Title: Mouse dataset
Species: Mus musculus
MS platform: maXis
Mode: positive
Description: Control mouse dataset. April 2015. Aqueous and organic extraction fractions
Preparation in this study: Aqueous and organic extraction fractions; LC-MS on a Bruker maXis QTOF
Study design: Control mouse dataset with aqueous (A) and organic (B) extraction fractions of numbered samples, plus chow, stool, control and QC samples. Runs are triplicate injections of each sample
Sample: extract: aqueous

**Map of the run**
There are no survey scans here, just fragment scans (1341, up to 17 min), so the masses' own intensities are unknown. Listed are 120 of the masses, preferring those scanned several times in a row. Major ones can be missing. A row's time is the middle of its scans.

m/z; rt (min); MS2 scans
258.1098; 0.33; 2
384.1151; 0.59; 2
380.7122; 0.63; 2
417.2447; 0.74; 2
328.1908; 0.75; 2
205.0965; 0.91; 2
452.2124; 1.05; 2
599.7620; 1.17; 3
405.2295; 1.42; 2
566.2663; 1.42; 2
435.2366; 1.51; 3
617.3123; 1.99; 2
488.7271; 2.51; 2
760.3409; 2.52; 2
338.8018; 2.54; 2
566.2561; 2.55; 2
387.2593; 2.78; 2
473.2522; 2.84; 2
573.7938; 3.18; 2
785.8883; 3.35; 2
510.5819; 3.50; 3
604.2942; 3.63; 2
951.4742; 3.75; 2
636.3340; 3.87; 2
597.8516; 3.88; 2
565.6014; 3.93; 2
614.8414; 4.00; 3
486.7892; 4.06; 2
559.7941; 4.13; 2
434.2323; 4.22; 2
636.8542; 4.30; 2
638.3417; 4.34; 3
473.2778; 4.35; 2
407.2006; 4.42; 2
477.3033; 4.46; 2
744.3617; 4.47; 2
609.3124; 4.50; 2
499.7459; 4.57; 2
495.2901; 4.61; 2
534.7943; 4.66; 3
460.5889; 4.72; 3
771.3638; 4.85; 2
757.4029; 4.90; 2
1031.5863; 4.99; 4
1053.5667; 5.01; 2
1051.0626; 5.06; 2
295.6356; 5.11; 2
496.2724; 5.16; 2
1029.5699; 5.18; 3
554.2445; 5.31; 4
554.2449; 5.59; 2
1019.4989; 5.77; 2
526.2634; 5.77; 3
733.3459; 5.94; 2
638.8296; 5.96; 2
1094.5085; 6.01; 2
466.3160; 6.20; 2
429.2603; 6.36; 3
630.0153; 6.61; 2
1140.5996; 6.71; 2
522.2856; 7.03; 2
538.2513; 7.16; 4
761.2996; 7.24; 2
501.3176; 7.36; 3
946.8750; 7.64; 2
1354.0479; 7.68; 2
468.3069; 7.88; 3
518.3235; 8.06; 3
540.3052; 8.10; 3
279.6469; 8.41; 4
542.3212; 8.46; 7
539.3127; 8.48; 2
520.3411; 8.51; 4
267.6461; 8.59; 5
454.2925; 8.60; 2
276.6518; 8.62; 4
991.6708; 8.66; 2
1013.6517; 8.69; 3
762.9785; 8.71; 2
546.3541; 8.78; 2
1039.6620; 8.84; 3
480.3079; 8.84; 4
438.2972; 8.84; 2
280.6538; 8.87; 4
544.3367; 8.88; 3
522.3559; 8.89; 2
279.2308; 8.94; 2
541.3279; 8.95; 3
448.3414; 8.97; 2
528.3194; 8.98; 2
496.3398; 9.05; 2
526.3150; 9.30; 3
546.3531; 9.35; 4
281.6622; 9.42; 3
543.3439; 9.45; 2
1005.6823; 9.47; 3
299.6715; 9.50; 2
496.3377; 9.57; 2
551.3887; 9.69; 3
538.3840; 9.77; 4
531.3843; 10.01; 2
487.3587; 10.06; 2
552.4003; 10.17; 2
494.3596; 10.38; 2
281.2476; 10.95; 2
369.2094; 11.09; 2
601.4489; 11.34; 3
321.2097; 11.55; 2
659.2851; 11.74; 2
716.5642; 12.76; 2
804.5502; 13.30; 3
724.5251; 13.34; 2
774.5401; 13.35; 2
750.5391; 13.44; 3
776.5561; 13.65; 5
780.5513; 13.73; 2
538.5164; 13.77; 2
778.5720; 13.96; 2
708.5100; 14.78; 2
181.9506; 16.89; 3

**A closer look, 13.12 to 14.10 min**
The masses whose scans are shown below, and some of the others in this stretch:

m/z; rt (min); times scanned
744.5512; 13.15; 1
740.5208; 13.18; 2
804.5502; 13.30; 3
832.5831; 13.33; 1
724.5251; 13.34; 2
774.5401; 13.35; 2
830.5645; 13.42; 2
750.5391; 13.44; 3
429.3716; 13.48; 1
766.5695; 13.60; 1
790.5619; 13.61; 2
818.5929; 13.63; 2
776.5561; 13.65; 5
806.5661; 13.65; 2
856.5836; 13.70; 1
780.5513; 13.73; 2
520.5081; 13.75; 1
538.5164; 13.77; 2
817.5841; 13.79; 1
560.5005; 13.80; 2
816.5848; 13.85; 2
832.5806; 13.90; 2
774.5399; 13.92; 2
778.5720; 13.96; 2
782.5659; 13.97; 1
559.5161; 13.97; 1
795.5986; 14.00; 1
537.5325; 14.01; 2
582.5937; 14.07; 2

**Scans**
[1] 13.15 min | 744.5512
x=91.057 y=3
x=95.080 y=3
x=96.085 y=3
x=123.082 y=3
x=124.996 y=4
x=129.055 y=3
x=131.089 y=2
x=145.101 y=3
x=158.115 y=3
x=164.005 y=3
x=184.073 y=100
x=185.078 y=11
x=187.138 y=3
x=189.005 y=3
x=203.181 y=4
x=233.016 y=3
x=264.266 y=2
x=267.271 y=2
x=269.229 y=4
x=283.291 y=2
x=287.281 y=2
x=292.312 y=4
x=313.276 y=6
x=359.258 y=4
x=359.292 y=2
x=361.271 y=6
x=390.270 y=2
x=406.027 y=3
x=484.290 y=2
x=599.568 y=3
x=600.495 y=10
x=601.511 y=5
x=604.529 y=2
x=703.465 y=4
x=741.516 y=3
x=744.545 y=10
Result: Ion formula C41H79NO8P+; adduct and structure open. (p = 0.94). Class: Glycerophospholipids.
Fragment ions:
  184.073: C5H15NO4P+
  203.181: C15H23+
  269.229: C20H29+
  361.271: C23H37O3+
  744.545: C41H79NO8P+ (precursor)

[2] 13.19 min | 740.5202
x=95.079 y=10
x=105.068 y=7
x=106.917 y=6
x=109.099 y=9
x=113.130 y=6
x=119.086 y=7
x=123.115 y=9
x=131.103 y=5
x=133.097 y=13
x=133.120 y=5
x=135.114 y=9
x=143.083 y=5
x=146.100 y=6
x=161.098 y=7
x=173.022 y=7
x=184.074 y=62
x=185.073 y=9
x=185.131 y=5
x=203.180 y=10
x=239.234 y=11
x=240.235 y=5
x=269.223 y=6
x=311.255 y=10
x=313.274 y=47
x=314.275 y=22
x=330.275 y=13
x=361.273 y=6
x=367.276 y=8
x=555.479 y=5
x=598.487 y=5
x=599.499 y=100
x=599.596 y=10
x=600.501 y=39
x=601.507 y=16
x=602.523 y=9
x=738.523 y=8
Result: Ion formula C41H75NO8P+; adduct and structure open. (p = 1.00).
Fragment ions:
  119.086: C9H11+
  123.115: C9H15+
  184.074: C5H15NO4P+
  185.131: C14H17+
  203.180: C15H23+
  311.255: C19H35O3+
  313.274: C19H37O3+
  361.273: C23H37O3+
  555.479: C37H63O3+
  599.499: C39H67O4+

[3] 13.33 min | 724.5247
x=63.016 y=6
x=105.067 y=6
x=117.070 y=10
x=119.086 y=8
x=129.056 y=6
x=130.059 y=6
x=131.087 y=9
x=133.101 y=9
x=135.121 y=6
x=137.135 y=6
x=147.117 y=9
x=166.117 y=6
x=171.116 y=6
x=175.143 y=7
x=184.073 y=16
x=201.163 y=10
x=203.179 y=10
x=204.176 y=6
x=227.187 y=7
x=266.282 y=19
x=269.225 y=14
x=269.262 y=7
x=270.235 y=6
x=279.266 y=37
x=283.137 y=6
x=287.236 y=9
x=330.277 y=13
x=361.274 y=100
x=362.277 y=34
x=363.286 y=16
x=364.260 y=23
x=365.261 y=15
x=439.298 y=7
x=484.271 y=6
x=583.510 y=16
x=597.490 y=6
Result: Ion formula C41H75NO7P+; adduct and structure open. (p = 1.00). Class: Glycerophospholipids.
Fragment ions:
  117.070: C9H9+
  119.086: C9H11+
  129.056: C6H9O3+
  131.087: C10H11+
  133.101: C10H13+
  147.117: C11H15+
  171.116: C13H15+
  184.073: C5H15NO4P+
  201.163: C15H21+
  203.179: C15H23+
  204.176: C14H22N+
  266.282: C18H36N+
  269.225: C20H29+
  279.266: C19H35O+
  287.236: C20H31O+
  361.274: C23H37O3+
  363.286: C23H39O3+
  439.298: C25H44O4P+
  583.510: C39H67O3+

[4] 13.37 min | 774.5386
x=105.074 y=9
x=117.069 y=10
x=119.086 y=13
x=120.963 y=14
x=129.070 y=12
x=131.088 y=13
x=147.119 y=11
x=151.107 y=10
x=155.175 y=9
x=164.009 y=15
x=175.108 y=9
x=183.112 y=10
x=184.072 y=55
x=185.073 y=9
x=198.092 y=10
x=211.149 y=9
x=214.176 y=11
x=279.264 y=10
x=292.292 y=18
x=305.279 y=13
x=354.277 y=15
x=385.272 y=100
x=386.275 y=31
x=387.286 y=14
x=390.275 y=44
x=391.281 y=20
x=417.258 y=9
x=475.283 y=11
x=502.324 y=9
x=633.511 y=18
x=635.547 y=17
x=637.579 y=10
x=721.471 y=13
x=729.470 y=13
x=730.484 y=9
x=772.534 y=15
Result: Ion formula C45H77NO7P+; adduct and structure open. (p = 0.91). Class: Glycerophospholipids.
Fragment ions:
  117.069: C9H9+
  119.086: C9H11+
  129.070: C10H9+
  164.009: C4H7NO4P+
  184.072: C5H15NO4P+
  198.092: C13H12NO+
  211.149: C16H19+
  387.286: C25H39O3+
  475.283: C24H44O7P+
  502.324: C26H49NO6P+
  730.484: C42H69NO7P+

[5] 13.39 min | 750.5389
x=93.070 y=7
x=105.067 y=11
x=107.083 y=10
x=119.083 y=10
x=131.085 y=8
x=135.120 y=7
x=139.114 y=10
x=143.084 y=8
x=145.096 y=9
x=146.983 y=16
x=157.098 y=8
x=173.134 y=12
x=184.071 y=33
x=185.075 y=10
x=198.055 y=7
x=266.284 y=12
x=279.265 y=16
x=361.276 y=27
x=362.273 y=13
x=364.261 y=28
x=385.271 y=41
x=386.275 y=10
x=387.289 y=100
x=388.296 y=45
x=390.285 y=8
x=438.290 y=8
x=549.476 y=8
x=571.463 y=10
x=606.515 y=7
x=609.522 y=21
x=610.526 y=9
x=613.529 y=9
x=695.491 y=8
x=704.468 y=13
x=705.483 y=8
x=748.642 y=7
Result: Ion formula C43H77NO7P+; adduct and structure open. (p = 0.99). Class: Glycerophospholipids.
Fragment ions:
  93.070: C7H9+
  131.085: C10H11+
  143.084: C11H11+
  146.983: C4H4O4P+
  173.134: C13H17+
  184.071: C5H15NO4P+
  198.055: C12H8NO2+
  266.284: C18H36N+
  279.265: C19H35O+
  387.289: C25H39O3+
  613.529: C37H74O4P+
  705.483: C41H70O7P+

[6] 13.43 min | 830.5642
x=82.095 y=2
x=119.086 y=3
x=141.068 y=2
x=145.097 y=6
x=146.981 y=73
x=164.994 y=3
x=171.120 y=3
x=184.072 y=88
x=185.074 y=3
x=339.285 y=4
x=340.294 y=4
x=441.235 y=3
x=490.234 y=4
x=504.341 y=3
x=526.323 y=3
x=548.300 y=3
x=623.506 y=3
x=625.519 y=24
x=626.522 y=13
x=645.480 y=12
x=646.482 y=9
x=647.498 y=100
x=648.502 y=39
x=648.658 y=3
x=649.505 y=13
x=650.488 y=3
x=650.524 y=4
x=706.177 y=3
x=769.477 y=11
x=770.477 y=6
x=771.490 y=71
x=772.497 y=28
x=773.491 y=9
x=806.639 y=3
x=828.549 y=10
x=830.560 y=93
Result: [M+Na]+ of PC 38:5, C46H82NO8P. (p = 0.92).
Fragment ions:
  146.981: C2H5NaO4P+
  339.285: C19H40NaO3+
  340.294: C22H39NNa+
  771.490: C43H73NaO8P+
  830.560: C46H82NNaO8P+ (precursor)

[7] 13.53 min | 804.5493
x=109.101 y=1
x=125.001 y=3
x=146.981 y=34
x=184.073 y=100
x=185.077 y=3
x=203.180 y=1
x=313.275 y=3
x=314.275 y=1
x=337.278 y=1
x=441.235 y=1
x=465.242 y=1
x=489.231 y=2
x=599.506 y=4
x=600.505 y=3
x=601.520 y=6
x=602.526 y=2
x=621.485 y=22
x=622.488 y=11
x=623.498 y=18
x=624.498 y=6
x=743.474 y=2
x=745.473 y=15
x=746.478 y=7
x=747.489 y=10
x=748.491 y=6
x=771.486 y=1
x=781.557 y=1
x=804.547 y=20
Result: [M+H]+ of PC 38:7, C46H78NO8P. (p = 0.92).
Fragment ions:
  184.073: C5H15NO4P+
  599.506: C39H67O4+
  601.520: C39H69O4+
  745.473: C43H70O8P+
  747.489: C43H72O8P+
  748.491: C42H71NO8P+
  804.547: C46H79NO8P+ (precursor)

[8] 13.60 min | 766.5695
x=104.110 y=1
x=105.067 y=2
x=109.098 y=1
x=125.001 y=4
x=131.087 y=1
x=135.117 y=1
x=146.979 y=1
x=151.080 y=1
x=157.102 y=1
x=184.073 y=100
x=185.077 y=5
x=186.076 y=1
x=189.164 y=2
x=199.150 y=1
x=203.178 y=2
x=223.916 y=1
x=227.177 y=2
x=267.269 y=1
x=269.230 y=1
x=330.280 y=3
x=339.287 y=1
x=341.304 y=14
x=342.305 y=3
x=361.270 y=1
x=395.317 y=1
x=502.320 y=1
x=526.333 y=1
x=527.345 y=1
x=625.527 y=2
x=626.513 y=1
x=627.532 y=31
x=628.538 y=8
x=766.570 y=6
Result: ether phosphatidylcholine; PC O-36:5; C44H80NO7P; [M+H]+. Only the total of carbons and double bonds is known.
Fragment ions:
  184.073: C5H15NO4P+
  341.304: C21H41O3+
  766.570: C44H81NO7P+ (precursor)

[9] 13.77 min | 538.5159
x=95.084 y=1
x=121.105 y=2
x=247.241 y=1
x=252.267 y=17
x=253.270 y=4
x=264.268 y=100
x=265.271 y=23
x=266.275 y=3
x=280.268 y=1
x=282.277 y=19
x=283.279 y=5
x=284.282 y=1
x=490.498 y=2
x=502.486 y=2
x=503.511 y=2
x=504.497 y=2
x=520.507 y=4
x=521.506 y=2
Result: ceramide; Cer 18:1;O2/16:0; C34H67NO3; [M+H]+.
Fragment ions:
  252.267: C17H34N+
  264.268: C18H34N+
  282.277: C18H36NO+
  520.507: C34H66NO2+

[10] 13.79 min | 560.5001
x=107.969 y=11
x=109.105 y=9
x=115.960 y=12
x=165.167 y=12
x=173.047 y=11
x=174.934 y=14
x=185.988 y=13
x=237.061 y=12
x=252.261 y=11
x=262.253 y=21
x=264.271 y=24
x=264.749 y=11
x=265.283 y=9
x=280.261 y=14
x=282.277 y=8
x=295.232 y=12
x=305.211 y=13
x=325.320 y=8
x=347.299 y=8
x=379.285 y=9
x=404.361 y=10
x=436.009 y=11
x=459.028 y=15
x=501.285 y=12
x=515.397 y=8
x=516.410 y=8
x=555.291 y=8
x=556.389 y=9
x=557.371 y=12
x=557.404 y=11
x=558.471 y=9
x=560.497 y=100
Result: Appears at about the same time as scan 9, and together they fit one molecule, C34H67NO3, as [M+H]+ there and [M+Na]+ here. Going by this scan only: Best ion formula, uncertain: C36H66NO3+. This scan alone may not settle the call.

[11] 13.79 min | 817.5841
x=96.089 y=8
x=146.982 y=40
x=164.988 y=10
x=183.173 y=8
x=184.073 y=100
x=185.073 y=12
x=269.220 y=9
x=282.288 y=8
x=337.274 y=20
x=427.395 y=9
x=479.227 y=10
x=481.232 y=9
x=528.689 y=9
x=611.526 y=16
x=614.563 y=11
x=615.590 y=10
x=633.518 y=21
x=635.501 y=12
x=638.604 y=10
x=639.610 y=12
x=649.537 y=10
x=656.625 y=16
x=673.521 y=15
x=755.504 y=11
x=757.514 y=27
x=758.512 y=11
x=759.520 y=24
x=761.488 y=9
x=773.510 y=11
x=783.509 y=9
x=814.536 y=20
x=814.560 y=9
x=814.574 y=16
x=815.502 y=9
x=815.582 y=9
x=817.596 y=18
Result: Best ion formula, uncertain: C47H82N2O7P+. This ion alone may not settle the call. (p = 0.62).
Fragment ions:
  183.173: C12H23O+
  184.073: C5H15NO4P+
  269.220: C15H29N2O2+
  427.395: C30H51O+
  479.227: C24H36N2O6P+
  481.232: C25H38O7P+
  639.610: C44H79O2+
  755.504: C44H72N2O6P+
  757.514: C45H74O7P+
  758.512: C44H73NO7P+

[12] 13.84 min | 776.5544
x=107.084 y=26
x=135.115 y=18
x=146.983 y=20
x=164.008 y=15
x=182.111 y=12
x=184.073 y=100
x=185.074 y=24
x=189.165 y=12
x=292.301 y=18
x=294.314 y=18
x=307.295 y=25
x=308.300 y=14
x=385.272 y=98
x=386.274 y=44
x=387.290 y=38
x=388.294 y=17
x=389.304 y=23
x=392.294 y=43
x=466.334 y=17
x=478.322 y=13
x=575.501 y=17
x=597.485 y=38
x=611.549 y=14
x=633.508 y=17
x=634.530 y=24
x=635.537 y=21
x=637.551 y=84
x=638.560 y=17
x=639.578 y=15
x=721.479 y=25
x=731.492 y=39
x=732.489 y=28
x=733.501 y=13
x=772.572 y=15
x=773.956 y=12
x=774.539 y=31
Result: Best ion formula, uncertain: C45H79NO7P+. (p = 0.76). Class: Glycerophospholipids.
Fragment ions:
  135.115: C10H15+
  146.983: C4H4O4P+
  184.073: C5H15NO4P+
  189.165: C14H21+
  292.301: C20H38N+
  294.314: C20H40N+
  387.290: C25H39O3+
  389.304: C25H41O3+
  466.334: C30H44NO3+
  634.530: C39H73NO3P+
  732.489: C42H71NO7P+

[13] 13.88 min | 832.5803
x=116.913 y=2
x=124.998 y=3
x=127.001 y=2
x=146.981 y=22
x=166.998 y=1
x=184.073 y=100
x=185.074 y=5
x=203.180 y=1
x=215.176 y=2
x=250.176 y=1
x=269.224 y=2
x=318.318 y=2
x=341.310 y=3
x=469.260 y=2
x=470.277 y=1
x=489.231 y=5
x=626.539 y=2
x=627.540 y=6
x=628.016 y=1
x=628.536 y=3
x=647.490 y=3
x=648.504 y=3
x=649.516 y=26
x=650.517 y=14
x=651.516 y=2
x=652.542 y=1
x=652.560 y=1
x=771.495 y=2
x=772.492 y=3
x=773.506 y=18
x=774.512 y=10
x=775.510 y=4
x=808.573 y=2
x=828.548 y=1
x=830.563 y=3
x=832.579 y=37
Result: Best ion formula, uncertain: C46H84NNaO8P+. (p = 0.61).
Fragment ions:
  146.981: C2H5NaO4P+
  773.506: C43H75NaO8P+
  774.512: C42H74NNaO8P+
  832.579: C46H84NNaO8P+ (precursor)

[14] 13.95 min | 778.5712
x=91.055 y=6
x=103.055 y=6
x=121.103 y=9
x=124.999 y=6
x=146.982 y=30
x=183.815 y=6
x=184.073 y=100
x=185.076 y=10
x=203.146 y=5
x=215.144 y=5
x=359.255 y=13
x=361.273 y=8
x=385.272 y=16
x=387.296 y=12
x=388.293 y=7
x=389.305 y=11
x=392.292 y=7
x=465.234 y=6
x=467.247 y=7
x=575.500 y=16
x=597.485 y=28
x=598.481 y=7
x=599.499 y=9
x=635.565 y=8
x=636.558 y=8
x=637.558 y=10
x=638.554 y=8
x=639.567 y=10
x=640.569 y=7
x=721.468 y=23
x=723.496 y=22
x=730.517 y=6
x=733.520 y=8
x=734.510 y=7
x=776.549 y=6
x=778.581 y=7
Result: Best ion formula, uncertain: C45H81NO7P+. (p = 0.76). Class: Glycerophospholipids.
Fragment ions:
  91.055: C7H7+
  103.055: C8H7+
  121.103: C9H13+
  124.999: C2H6O4P+
  146.982: C4H4O4P+
  184.073: C5H15NO4P+
  215.144: C15H19O+
  359.255: C23H35O3+
  361.273: C23H37O3+
  388.293: C21H43NO3P+
  389.305: C25H41O3+
  637.558: C43H73O3+
  640.569: C42H74NO3+
  730.517: C43H73NO6P+
  733.520: C43H74O7P+
  734.510: C42H73NO7P+
  778.581: C45H81NO7P+ (precursor)

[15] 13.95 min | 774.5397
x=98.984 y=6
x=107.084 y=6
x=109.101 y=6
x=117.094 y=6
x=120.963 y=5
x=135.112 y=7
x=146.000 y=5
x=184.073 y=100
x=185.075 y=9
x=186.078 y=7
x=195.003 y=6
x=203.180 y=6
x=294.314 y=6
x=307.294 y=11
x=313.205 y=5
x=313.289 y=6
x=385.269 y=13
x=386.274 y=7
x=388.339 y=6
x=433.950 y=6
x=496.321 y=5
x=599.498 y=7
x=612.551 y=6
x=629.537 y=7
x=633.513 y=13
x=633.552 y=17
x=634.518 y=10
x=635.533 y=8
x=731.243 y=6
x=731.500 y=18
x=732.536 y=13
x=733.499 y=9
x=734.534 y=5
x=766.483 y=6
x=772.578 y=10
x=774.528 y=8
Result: Best ion formula, uncertain: C45H77NO7P+.
Fragment ions:
  98.984: H4O4P+
  107.084: C8H11+
  109.101: C8H13+
  146.000: C4H5NO3P+
  184.073: C5H15NO4P+
  203.180: C15H23+
  294.314: C20H40N+
  313.289: C23H37+
  388.339: C22H46NO4+
  496.321: C27H47NO5P+
  731.500: C43H72O7P+
  732.536: C43H75NO6P+

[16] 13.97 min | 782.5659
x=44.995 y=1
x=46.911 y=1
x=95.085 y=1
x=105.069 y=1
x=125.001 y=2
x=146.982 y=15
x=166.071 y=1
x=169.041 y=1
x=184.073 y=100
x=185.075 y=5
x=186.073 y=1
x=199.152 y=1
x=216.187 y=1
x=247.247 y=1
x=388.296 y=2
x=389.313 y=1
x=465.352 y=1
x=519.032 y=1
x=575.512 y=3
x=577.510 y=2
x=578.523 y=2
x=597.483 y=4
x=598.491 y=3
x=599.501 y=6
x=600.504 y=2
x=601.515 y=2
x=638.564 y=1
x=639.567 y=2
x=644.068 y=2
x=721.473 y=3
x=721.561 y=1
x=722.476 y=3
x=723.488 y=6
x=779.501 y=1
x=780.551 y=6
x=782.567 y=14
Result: Best ion formula, uncertain: C44H81NO8P+. (p = 0.70). Class: Glycerophospholipids.
Fragment ions:
  184.073: C5H15NO4P+
  723.488: C41H72O8P+
  782.567: C44H81NO8P+ (precursor)

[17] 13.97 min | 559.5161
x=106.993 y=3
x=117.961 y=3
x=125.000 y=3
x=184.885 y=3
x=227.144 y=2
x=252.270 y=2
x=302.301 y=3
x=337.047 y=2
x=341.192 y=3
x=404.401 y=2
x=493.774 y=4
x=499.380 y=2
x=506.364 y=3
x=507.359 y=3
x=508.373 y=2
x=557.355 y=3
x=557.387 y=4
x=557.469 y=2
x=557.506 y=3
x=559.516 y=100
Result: Best ion formula, uncertain: C34H68N2NaO2+. This ion alone may not settle the call.

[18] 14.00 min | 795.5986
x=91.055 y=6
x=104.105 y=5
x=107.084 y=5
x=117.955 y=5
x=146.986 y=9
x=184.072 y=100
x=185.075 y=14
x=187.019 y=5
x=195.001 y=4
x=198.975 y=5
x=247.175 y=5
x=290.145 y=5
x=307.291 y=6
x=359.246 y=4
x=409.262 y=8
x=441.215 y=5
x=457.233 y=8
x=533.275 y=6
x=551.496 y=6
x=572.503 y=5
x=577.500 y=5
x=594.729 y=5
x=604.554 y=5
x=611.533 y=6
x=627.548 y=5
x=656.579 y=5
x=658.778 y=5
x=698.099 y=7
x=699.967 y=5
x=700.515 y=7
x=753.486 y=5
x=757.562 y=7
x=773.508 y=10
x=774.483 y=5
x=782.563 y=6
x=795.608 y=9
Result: Likely the lipid SM 40:5;O3 (C45H83N2O7P, [M+H]+). (p = 0.76).
Fragment ions:
  91.055: C7H7+
  107.084: C8H11+
  146.986: C4H4O4P+
  184.072: C5H15NO4P+
  198.975: C2H4N2O7P+
  441.215: C21H34N2O6P+
  457.233: C23H38O7P+
  572.503: C37H66NO3+
  795.608: C45H84N2O7P+ (precursor)

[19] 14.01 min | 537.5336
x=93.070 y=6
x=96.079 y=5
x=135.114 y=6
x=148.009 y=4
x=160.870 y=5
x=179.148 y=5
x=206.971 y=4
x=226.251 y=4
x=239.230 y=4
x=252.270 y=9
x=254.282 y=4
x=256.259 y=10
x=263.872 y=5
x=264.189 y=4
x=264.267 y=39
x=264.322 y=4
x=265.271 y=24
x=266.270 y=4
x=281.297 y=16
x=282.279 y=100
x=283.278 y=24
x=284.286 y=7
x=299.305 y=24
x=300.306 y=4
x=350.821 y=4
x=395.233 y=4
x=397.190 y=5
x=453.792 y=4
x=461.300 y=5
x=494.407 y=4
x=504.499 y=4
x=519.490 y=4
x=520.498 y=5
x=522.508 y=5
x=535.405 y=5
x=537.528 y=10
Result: Best ion formula, uncertain: C34H69N2O2+. (p = 0.63).
Fragment ions:
  93.070: C7H9+
  96.079: C6H10N+
  135.114: C5H15N2O2+
  252.270: C17H34N+
  264.267: C18H34N+
  281.297: C18H37N2+
  282.279: C18H36NO+
  299.305: C18H39N2O+
Candidates for C34H68N2O2 [M+H]+, with the chance of each:
  N-[2-(hexadecanoylamino)ethyl]hexadecanamide, CCCCCCCCCCCCCCCC(=O)NCCNC(=O)CCCCCCCCCCCCCCC 33%
  N-(2-aminoethyl)-N-hexadecanoylhexadecanamide, CCCCCCCCCCCCCCCC(=O)N(CCN)C(=O)CCCCCCCCCCCCCCC 4%
  none of these 63%

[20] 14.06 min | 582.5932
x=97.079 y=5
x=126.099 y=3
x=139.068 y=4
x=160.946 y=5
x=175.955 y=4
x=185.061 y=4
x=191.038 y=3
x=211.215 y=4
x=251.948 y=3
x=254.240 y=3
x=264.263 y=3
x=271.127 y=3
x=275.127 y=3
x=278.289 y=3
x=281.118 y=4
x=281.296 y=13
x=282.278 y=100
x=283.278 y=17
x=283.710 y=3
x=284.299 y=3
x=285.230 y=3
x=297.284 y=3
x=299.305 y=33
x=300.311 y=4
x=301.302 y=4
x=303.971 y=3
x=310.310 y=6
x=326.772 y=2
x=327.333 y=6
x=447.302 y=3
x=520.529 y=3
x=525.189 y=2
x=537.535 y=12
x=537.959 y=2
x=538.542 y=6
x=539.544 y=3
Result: Tentatively N-[2-(hexadecanoylamino)ethyl]octadecanamide, CCCCCCCCCCCCCCCCCC(=O)NCCNC(=O)CCCCCCCCCCCCCCC or a related isomer (C36H72N2O2, [M+NH4]+). This scan alone may not settle the call. (p = 0.67).
Fragment ions:
  281.296: C18H37N2+
  282.278: C18H36NO+
  299.305: C18H39N2O+
  310.310: C20H40NO+
  537.535: C34H69N2O2+

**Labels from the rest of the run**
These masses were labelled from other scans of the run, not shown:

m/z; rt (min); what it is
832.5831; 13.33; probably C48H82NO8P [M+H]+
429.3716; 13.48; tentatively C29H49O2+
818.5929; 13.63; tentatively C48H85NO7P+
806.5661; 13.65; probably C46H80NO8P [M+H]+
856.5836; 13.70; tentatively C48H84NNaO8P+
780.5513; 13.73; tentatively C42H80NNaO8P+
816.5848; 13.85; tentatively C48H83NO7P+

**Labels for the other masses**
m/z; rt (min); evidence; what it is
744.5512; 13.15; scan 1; C41H79NO8P+
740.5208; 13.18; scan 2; C41H75NO8P+
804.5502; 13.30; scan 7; PC 38:7, C46H78NO8P [M+H]+
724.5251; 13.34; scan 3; C41H75NO7P+
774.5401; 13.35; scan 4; C45H77NO7P+
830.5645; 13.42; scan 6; PC 38:5, C46H82NO8P [M+Na]+
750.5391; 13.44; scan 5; C43H77NO7P+
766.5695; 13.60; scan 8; PC O-36:5, C44H80NO7P [M+H]+
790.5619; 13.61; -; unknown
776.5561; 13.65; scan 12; tentatively C45H79NO7P+
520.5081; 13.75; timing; probably [M+H-H2O]+ of the molecule that gives 538.5164 (Cer 18:1;O2/16:0)
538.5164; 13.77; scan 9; Cer 18:1;O2/16:0, C34H67NO3 [M+H]+
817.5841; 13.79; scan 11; tentatively C47H82N2O7P+
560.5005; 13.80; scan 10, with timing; tentatively C36H66NO3+, though it may just be [M+Na]+ of the molecule that gives 538.5164 (Cer 18:1;O2/16:0)
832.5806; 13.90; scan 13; tentatively C46H84NNaO8P+
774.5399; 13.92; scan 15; tentatively C45H77NO7P+
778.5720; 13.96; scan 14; tentatively C45H81NO7P+
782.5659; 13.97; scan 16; tentatively C44H81NO8P+
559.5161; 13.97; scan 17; tentatively C34H68N2NaO2+
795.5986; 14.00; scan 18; likely SM 40:5;O3, C45H83N2O7P [M+H]+
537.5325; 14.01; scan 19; tentatively C34H69N2O2+
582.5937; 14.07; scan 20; tentatively N-[2-(hexadecanoylamino)ethyl]octadecanamide or an isomer, C36H72N2O2 [M+NH4]+, usually a lab contaminant

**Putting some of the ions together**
- At 13.77 min, 2 masses probably come from one molecule, Cer 18:1;O2/16:0 (C34H67NO3): 538.5164 [M+H]+ and 520.5081 [M+H-H2O]+.